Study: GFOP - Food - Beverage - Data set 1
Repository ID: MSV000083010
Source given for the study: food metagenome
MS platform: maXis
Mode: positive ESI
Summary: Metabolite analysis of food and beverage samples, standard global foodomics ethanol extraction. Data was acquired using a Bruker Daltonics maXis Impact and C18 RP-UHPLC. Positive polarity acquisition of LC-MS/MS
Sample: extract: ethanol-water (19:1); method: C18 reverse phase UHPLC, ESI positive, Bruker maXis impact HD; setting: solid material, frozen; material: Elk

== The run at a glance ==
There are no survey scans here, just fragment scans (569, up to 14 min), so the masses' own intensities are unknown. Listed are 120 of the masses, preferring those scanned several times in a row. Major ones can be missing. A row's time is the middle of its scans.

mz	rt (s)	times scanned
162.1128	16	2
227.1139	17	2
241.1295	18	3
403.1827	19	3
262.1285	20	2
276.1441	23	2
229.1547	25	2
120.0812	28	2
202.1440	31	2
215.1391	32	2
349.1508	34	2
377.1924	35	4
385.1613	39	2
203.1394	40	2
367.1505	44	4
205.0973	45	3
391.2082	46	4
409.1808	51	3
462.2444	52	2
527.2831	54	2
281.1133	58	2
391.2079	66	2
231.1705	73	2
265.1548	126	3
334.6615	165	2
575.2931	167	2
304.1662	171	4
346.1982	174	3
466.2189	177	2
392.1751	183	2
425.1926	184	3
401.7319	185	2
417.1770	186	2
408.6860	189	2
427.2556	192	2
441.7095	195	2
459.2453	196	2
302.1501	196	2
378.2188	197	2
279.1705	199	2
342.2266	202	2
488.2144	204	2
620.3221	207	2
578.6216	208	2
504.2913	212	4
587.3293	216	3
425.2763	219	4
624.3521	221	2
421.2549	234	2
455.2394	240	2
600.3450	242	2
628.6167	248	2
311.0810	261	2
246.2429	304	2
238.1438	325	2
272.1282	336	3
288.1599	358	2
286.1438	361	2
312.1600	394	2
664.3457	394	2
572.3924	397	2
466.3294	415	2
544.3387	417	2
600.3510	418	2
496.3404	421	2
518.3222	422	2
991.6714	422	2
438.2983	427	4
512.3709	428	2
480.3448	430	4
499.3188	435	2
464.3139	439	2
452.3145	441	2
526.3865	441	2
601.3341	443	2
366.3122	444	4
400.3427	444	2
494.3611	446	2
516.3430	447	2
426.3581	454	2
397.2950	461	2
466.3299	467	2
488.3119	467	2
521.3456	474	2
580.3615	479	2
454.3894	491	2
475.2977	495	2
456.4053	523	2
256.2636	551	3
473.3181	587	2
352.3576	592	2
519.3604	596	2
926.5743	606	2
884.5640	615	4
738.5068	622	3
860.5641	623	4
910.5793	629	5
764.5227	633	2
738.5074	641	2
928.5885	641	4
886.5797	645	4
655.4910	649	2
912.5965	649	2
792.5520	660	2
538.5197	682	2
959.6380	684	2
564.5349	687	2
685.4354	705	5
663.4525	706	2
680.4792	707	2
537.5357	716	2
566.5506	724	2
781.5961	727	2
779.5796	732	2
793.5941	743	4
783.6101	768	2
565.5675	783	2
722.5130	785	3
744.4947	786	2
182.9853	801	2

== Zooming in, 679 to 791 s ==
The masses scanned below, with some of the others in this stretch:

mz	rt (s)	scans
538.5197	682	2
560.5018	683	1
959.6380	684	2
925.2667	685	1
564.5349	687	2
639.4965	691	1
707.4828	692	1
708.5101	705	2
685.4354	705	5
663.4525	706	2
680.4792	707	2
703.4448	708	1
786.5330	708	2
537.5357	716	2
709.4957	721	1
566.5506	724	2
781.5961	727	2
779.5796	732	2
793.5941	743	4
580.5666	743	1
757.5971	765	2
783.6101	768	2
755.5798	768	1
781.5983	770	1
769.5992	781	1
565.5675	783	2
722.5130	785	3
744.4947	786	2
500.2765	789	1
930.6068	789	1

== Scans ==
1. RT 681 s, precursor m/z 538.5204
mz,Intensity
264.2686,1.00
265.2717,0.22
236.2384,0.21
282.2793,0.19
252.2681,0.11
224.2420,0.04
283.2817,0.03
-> Cer 18:1;O2/16:0, C34H67NO3, [M+H]+; ceramide by its class-specific fragments.
Peak assignments:
- 236.2384: C16H30N+
- 264.2686: C18H34N+
- 282.2793: C18H36NO+

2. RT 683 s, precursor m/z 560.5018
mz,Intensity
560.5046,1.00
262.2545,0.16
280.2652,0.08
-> Comes out with scan 1, and together they fit one molecule, C34H67NO3, as [M+H]+ there and [M+Na]+ here. Going by this scan only: Ion formula C36H66NO3+; adduct and structure open. This ion alone may not settle the call. (p = 0.98).
Peak assignments:
- 262.2545: C18H32N+
- 280.2652: C18H34NO+
- 560.5046: precursor

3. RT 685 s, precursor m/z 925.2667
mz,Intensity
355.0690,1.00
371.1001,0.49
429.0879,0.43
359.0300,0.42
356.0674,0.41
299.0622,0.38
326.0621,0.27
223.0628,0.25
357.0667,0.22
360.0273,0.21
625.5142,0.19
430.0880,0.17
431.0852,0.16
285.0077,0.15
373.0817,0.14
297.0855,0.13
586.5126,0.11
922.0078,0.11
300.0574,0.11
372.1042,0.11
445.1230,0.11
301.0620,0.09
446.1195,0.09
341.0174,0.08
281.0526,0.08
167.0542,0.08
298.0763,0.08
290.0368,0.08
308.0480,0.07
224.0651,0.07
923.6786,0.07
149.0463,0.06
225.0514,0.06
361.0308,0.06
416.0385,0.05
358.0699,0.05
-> Likely siloxane background ion. (p = 0.95)

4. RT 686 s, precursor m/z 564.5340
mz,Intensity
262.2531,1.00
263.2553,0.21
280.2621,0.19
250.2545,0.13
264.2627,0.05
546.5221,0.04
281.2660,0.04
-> A weak lead: Cer 36:2;O2, C36H69NO3, [M+H]+. A better scan would help confirm this. (p = 0.51).
Peak assignments:
- 250.2545: C17H32N+
- 262.2531: C18H32N+

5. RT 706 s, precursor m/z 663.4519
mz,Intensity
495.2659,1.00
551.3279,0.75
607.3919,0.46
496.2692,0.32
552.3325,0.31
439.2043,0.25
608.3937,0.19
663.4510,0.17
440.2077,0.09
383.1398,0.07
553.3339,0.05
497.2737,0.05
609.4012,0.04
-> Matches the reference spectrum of Tris(2,4-di-tert-butylphenyl)phosphate. Formula C42H63O4P, ion [M+H]+, structure CC(C)(C)c1ccc(OP(=O)(Oc2ccc(C(C)(C)C)cc2C(C)(C)C)Oc2ccc(C(C)(C)C)cc2C(C)(C)C)c(C(C)(C)C)c1.
Peak assignments:
- 439.2043: C26H32O4P+
- 495.2659: C30H40O4P+
- 551.3279: C34H48O4P+
- 607.3919: C38H56O4P+ (C4H8 lost)
- 663.4510: precursor

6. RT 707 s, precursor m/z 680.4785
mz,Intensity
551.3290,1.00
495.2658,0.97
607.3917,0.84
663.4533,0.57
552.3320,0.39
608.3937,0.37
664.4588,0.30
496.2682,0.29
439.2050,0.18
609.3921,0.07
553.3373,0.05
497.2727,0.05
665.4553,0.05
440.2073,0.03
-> Appears at about the same time as scan 5, and together they fit one molecule, C42H63O4P, as [M+H]+ there and [M+NH4]+ here. [M+NH4]+ of C42H63O4P, probably Tris(2,4-di-tert-butylphenyl)phosphate, CC(C)(C)c1ccc(OP(=O)(Oc2ccc(C(C)(C)C)cc2C(C)(C)C)Oc2ccc(C(C)(C)C)cc2C(C)(C)C)c(C(C)(C)C)c1. (p = 0.80). Likely class: Organic phosphoric acids and derivatives.
Candidates for C42H63O4P [M+NH4]+, with the chance of each:
- Tris(2,4-di-tert-butylphenyl)phosphate, CC(C)(C)c1ccc(OP(=O)(Oc2ccc(C(C)(C)C)cc2C(C)(C)C)Oc2ccc(C(C)(C)C)cc2C(C)(C)C)c(C(C)(C)C)c1: 0.80
- something else: 0.20
Peak assignments:
- 439.2050: C26H32O4P+
- 495.2658: C30H40O4P+
- 551.3290: C34H48O4P+
- 607.3917: C38H56O4P+ (C4H11N lost)
- 663.4533: C42H64O4P+ (NH3 lost)

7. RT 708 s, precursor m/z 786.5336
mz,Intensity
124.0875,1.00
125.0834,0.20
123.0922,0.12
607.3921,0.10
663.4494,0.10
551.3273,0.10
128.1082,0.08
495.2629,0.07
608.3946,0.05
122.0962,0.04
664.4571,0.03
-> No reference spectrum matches. No formula scored well. Small ions: 124.0875 C6H10N3+, 123.0922 C7H11N2+.

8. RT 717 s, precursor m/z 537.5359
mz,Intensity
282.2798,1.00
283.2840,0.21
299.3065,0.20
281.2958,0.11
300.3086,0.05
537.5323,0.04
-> [M+H]+ of C34H68N2O2; a weak lead is N-[2-(hexadecanoylamino)ethyl]hexadecanamide, CCCCCCCCCCCCCCCC(=O)NCCNC(=O)CCCCCCCCCCCCCCC or something close to it. (p = 0.68). Likely class: Fatty Acyls.
Peak assignments:
- 281.2958: C18H37N2+
- 282.2798: C18H36NO+
- 299.3065: C18H39N2O+
- 537.5323: precursor

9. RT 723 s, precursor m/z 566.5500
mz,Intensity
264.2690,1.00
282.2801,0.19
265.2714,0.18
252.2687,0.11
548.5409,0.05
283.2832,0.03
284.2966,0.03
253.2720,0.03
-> The fragments point to ceramide: Cer 18:1;O2/18:0, C36H71NO3, [M+H]+.
Peak assignments:
- 252.2687: C17H34N+
- 264.2690: C18H34N+
- 282.2801: C18H36NO+
- 548.5409: C36H70NO2+ (H2O lost)

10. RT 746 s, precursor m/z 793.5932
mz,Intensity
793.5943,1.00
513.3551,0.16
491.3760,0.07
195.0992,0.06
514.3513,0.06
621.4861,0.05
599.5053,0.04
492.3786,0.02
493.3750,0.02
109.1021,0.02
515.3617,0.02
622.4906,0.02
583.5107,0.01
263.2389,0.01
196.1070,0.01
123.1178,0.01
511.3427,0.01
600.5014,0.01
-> Likely formula C48H82O7 ([M+Na]+, ion C48H82NaO7+). (p = 0.79).
Peak assignments:
- 109.1021: C8H13+
- 123.1178: C9H15+
- 195.0992: C9H16NaO3+
- 491.3760: C30H51O5+
- 513.3551: C30H50NaO5+
- 583.5107: C39H67O3+
- 599.5053: C39H67O4+
- 621.4861: C39H66NaO4+
- 793.5943: precursor

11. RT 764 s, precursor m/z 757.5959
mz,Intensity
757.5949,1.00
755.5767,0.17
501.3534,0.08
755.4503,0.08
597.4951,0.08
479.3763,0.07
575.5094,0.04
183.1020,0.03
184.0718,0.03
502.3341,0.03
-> Ion formula C45H82NaO7+; adduct and structure open. A better scan would help confirm this.

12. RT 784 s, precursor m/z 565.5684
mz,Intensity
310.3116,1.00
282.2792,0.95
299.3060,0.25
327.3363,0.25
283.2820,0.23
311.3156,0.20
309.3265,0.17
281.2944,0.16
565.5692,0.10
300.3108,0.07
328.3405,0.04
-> [M+H]+ of C36H72N2O2; a weak lead is N-[2-(hexadecanoylamino)ethyl]octadecanamide, CCCCCCCCCCCCCCCCCC(=O)NCCNC(=O)CCCCCCCCCCCCCCC or something close to it. (p = 0.64). Likely class: Fatty Acyls.
Peak assignments:
- 282.2792: C18H36NO+
- 299.3060: C18H39N2O+
- 309.3265: C20H41N2+
- 310.3116: C20H40NO+
- 565.5692: precursor

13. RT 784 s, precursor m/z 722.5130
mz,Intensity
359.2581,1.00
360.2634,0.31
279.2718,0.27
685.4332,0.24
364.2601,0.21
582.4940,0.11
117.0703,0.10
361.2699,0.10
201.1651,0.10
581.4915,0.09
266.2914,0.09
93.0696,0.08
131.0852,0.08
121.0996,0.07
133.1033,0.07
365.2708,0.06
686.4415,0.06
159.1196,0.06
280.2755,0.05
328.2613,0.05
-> Ion formula C41H73NO7P+; adduct and structure open. (p = 1.00). Likely class: Glycerophospholipids.
Peak assignments:
- 93.0696: C7H9+
- 117.0703: C9H9+
- 131.0852: C10H11+
- 201.1651: C15H21+
- 359.2581: C23H35O3+
- 365.2708: C22H37O4+

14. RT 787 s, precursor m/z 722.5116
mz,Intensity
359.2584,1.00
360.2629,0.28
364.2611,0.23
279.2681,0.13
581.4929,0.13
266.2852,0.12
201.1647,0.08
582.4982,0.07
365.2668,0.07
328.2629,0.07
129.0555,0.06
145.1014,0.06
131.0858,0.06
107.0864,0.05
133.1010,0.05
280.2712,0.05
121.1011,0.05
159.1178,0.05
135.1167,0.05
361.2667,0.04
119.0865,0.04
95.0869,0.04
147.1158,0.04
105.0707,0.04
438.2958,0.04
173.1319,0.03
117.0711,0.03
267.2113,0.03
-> Likely formula C41H72NO7P ([M+H]+, ion C41H73NO7P+). (p = 1.00). Likely class: Glycerophospholipids.
Peak assignments:
- 107.0864: C8H11+
- 119.0865: C9H11+
- 121.1011: C9H13+
- 129.0555: C6H9O3+
- 131.0858: C10H11+
- 133.1010: C10H13+
- 135.1167: C10H15+
- 145.1014: C11H13+
- 159.1178: C12H15+
- 201.1647: C15H21+
- 266.2852: C18H36N+
- 279.2681: C19H35O+
- 359.2584: C23H35O3+
- 364.2611: C18H39NO4P+

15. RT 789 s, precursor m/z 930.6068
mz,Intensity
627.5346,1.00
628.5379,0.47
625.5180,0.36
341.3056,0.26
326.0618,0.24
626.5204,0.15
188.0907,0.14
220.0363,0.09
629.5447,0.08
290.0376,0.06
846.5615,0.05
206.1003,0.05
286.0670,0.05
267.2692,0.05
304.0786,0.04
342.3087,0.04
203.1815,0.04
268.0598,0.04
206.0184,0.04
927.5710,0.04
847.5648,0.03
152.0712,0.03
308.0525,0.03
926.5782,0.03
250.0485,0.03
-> Ion formula C49H89NO13P+; adduct and structure open. (p = 1.00). Likely class: Glycerophospholipids.
Peak assignments:
- 267.2692: C18H35O+
- 341.3056: C21H41O3+
- 625.5180: C34H74O7P+
- 627.5346: C41H71O4+

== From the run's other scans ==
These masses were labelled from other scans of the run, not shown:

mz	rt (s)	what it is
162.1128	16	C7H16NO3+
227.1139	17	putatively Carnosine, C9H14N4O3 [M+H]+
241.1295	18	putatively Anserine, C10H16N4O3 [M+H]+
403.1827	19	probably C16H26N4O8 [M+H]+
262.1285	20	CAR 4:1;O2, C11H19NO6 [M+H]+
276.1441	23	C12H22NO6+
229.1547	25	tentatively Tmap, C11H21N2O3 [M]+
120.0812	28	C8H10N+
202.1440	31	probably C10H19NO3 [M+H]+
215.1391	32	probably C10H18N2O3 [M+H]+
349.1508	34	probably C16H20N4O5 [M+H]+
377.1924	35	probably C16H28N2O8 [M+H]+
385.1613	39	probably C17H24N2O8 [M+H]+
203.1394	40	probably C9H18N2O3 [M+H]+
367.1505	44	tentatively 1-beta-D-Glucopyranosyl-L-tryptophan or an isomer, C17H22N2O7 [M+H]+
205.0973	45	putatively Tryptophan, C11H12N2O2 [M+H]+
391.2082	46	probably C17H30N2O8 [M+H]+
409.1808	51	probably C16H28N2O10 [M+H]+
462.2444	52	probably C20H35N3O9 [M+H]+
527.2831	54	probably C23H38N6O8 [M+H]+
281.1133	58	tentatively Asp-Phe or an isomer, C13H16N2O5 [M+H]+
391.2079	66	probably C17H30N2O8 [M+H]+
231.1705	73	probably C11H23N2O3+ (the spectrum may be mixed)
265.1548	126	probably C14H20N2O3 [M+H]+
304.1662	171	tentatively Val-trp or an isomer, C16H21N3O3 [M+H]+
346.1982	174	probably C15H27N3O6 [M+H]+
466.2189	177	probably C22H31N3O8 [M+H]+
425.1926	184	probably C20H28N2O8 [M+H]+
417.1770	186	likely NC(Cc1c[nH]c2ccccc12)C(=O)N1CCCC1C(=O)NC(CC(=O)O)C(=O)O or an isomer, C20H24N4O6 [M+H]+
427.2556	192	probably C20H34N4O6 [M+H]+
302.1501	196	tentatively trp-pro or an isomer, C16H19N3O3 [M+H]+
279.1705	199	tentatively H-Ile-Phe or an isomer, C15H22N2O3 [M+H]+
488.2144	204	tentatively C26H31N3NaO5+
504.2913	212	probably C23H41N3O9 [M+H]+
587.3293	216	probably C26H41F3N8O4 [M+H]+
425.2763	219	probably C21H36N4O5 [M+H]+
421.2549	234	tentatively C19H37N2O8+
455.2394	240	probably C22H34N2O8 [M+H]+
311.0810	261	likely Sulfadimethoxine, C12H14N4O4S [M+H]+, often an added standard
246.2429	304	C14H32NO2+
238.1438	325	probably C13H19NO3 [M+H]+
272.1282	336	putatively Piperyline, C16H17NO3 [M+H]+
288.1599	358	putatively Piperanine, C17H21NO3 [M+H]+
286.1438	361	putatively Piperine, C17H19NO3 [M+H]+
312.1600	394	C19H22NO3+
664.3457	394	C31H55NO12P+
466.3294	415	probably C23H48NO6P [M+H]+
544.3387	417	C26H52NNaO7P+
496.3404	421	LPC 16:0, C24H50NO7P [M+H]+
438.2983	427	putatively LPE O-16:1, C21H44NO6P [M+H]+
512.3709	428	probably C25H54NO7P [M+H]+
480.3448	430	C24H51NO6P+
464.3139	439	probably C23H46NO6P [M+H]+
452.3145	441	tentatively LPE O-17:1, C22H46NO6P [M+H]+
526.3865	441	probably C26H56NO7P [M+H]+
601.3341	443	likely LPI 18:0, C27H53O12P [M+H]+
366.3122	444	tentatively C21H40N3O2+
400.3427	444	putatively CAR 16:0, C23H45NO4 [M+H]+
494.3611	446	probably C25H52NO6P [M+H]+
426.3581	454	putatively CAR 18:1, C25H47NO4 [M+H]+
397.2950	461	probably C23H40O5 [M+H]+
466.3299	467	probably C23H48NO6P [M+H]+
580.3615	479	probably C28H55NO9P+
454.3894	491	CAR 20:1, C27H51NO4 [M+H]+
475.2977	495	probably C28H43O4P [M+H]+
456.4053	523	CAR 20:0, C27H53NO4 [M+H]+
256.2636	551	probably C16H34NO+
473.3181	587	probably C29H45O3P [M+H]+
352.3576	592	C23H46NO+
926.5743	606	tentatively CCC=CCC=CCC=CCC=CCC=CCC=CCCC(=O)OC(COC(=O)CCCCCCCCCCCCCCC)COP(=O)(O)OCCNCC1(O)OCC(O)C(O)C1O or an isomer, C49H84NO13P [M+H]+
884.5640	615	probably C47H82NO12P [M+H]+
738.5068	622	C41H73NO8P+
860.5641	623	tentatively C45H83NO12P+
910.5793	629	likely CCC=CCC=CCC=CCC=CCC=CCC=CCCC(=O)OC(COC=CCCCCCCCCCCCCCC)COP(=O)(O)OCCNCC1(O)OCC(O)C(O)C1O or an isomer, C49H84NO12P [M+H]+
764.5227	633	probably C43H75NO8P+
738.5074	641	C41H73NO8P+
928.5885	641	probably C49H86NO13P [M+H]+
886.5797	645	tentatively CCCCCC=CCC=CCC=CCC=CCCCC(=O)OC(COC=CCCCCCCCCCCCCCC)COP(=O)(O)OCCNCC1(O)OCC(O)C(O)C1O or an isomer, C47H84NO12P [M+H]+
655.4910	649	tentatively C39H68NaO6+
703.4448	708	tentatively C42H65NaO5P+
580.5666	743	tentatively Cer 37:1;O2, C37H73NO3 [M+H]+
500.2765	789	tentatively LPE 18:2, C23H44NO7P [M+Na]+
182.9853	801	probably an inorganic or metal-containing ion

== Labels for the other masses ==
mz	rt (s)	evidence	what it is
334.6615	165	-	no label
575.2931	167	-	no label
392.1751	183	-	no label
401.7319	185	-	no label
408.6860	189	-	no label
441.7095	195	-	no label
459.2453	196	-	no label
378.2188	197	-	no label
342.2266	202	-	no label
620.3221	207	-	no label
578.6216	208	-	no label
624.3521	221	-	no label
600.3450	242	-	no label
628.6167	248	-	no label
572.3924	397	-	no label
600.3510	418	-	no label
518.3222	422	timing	probably [M+Na]+ of the molecule that gives 496.3404 (LPC 16:0)
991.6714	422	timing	probably [2M+H]+ of the molecule that gives 496.3404 (LPC 16:0)
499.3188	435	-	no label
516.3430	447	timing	probably [M+Na]+ of the molecule that gives 494.3611 (C25H52NO6P)
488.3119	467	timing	probably [M+Na]+ of the molecule that gives 466.3299 (C23H48NO6P)
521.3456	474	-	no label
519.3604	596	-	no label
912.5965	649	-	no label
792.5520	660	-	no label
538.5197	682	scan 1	Cer 18:1;O2/16:0, C34H67NO3 [M+H]+
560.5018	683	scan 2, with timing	probably C36H66NO3+, though it may just be [M+Na]+ of the molecule that gives 538.5197 (Cer 18:1;O2/16:0)
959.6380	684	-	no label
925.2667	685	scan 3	probably a siloxane background ion
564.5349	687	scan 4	tentatively Cer 36:2;O2, C36H69NO3 [M+H]+
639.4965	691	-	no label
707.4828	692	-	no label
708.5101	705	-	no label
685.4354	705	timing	probably [M+Na]+ of the molecule that gives 663.4525 (putatively Tris(2,4-di-tert-butylphenyl)phosphate), usually a lab contaminant
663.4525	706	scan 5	putatively Tris(2,4-di-tert-butylphenyl)phosphate, C42H63O4P [M+H]+, usually a lab contaminant
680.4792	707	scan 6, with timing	probably [M+NH4]+ of the molecule that gives 663.4525 (putatively Tris(2,4-di-tert-butylphenyl)phosphate), usually a lab contaminant
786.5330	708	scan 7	no label
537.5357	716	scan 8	tentatively N-[2-(hexadecanoylamino)ethyl]hexadecanamide or an isomer, C34H68N2O2 [M+H]+, usually a lab contaminant
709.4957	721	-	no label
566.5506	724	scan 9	Cer 18:1;O2/18:0, C36H71NO3 [M+H]+
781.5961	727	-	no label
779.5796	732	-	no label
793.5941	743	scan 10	probably C48H82O7 [M+Na]+
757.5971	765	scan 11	probably C45H82NaO7+
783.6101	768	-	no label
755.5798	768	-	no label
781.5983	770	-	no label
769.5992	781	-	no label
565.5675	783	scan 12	tentatively N-[2-(hexadecanoylamino)ethyl]octadecanamide or an isomer, C36H72N2O2 [M+H]+, usually a lab contaminant
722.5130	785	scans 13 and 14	probably C41H72NO7P [M+H]+
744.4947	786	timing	probably [M+Na]+ of the molecule that gives 722.5130 (C41H72NO7P)
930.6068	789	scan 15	C49H89NO13P+

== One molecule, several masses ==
- At 421 s, 3 masses probably come from one molecule, LPC 16:0 (C24H50NO7P): 496.3404 [M+H]+, 518.3222 [M+Na]+ and 991.6714 [2M+H]+.
- At 446 s, 2 masses probably come from one molecule, C25H52NO6P: 494.3611 [M+H]+ and 516.3430 [M+Na]+.
- At 467 s, 2 masses probably come from one molecule, C23H48NO6P: 466.3299 [M+H]+ and 488.3119 [M+Na]+.
- At 706 s, 3 masses probably come from one molecule, putatively Tris(2,4-di-tert-butylphenyl)phosphate (C42H63O4P), usually a lab contaminant: 663.4525 [M+H]+, 685.4354 [M+Na]+ and 680.4792 [M+NH4]+.
- At 785 s, 2 masses probably come from one molecule, C41H72NO7P: 722.5130 [M+H]+ and 744.4947 [M+Na]+.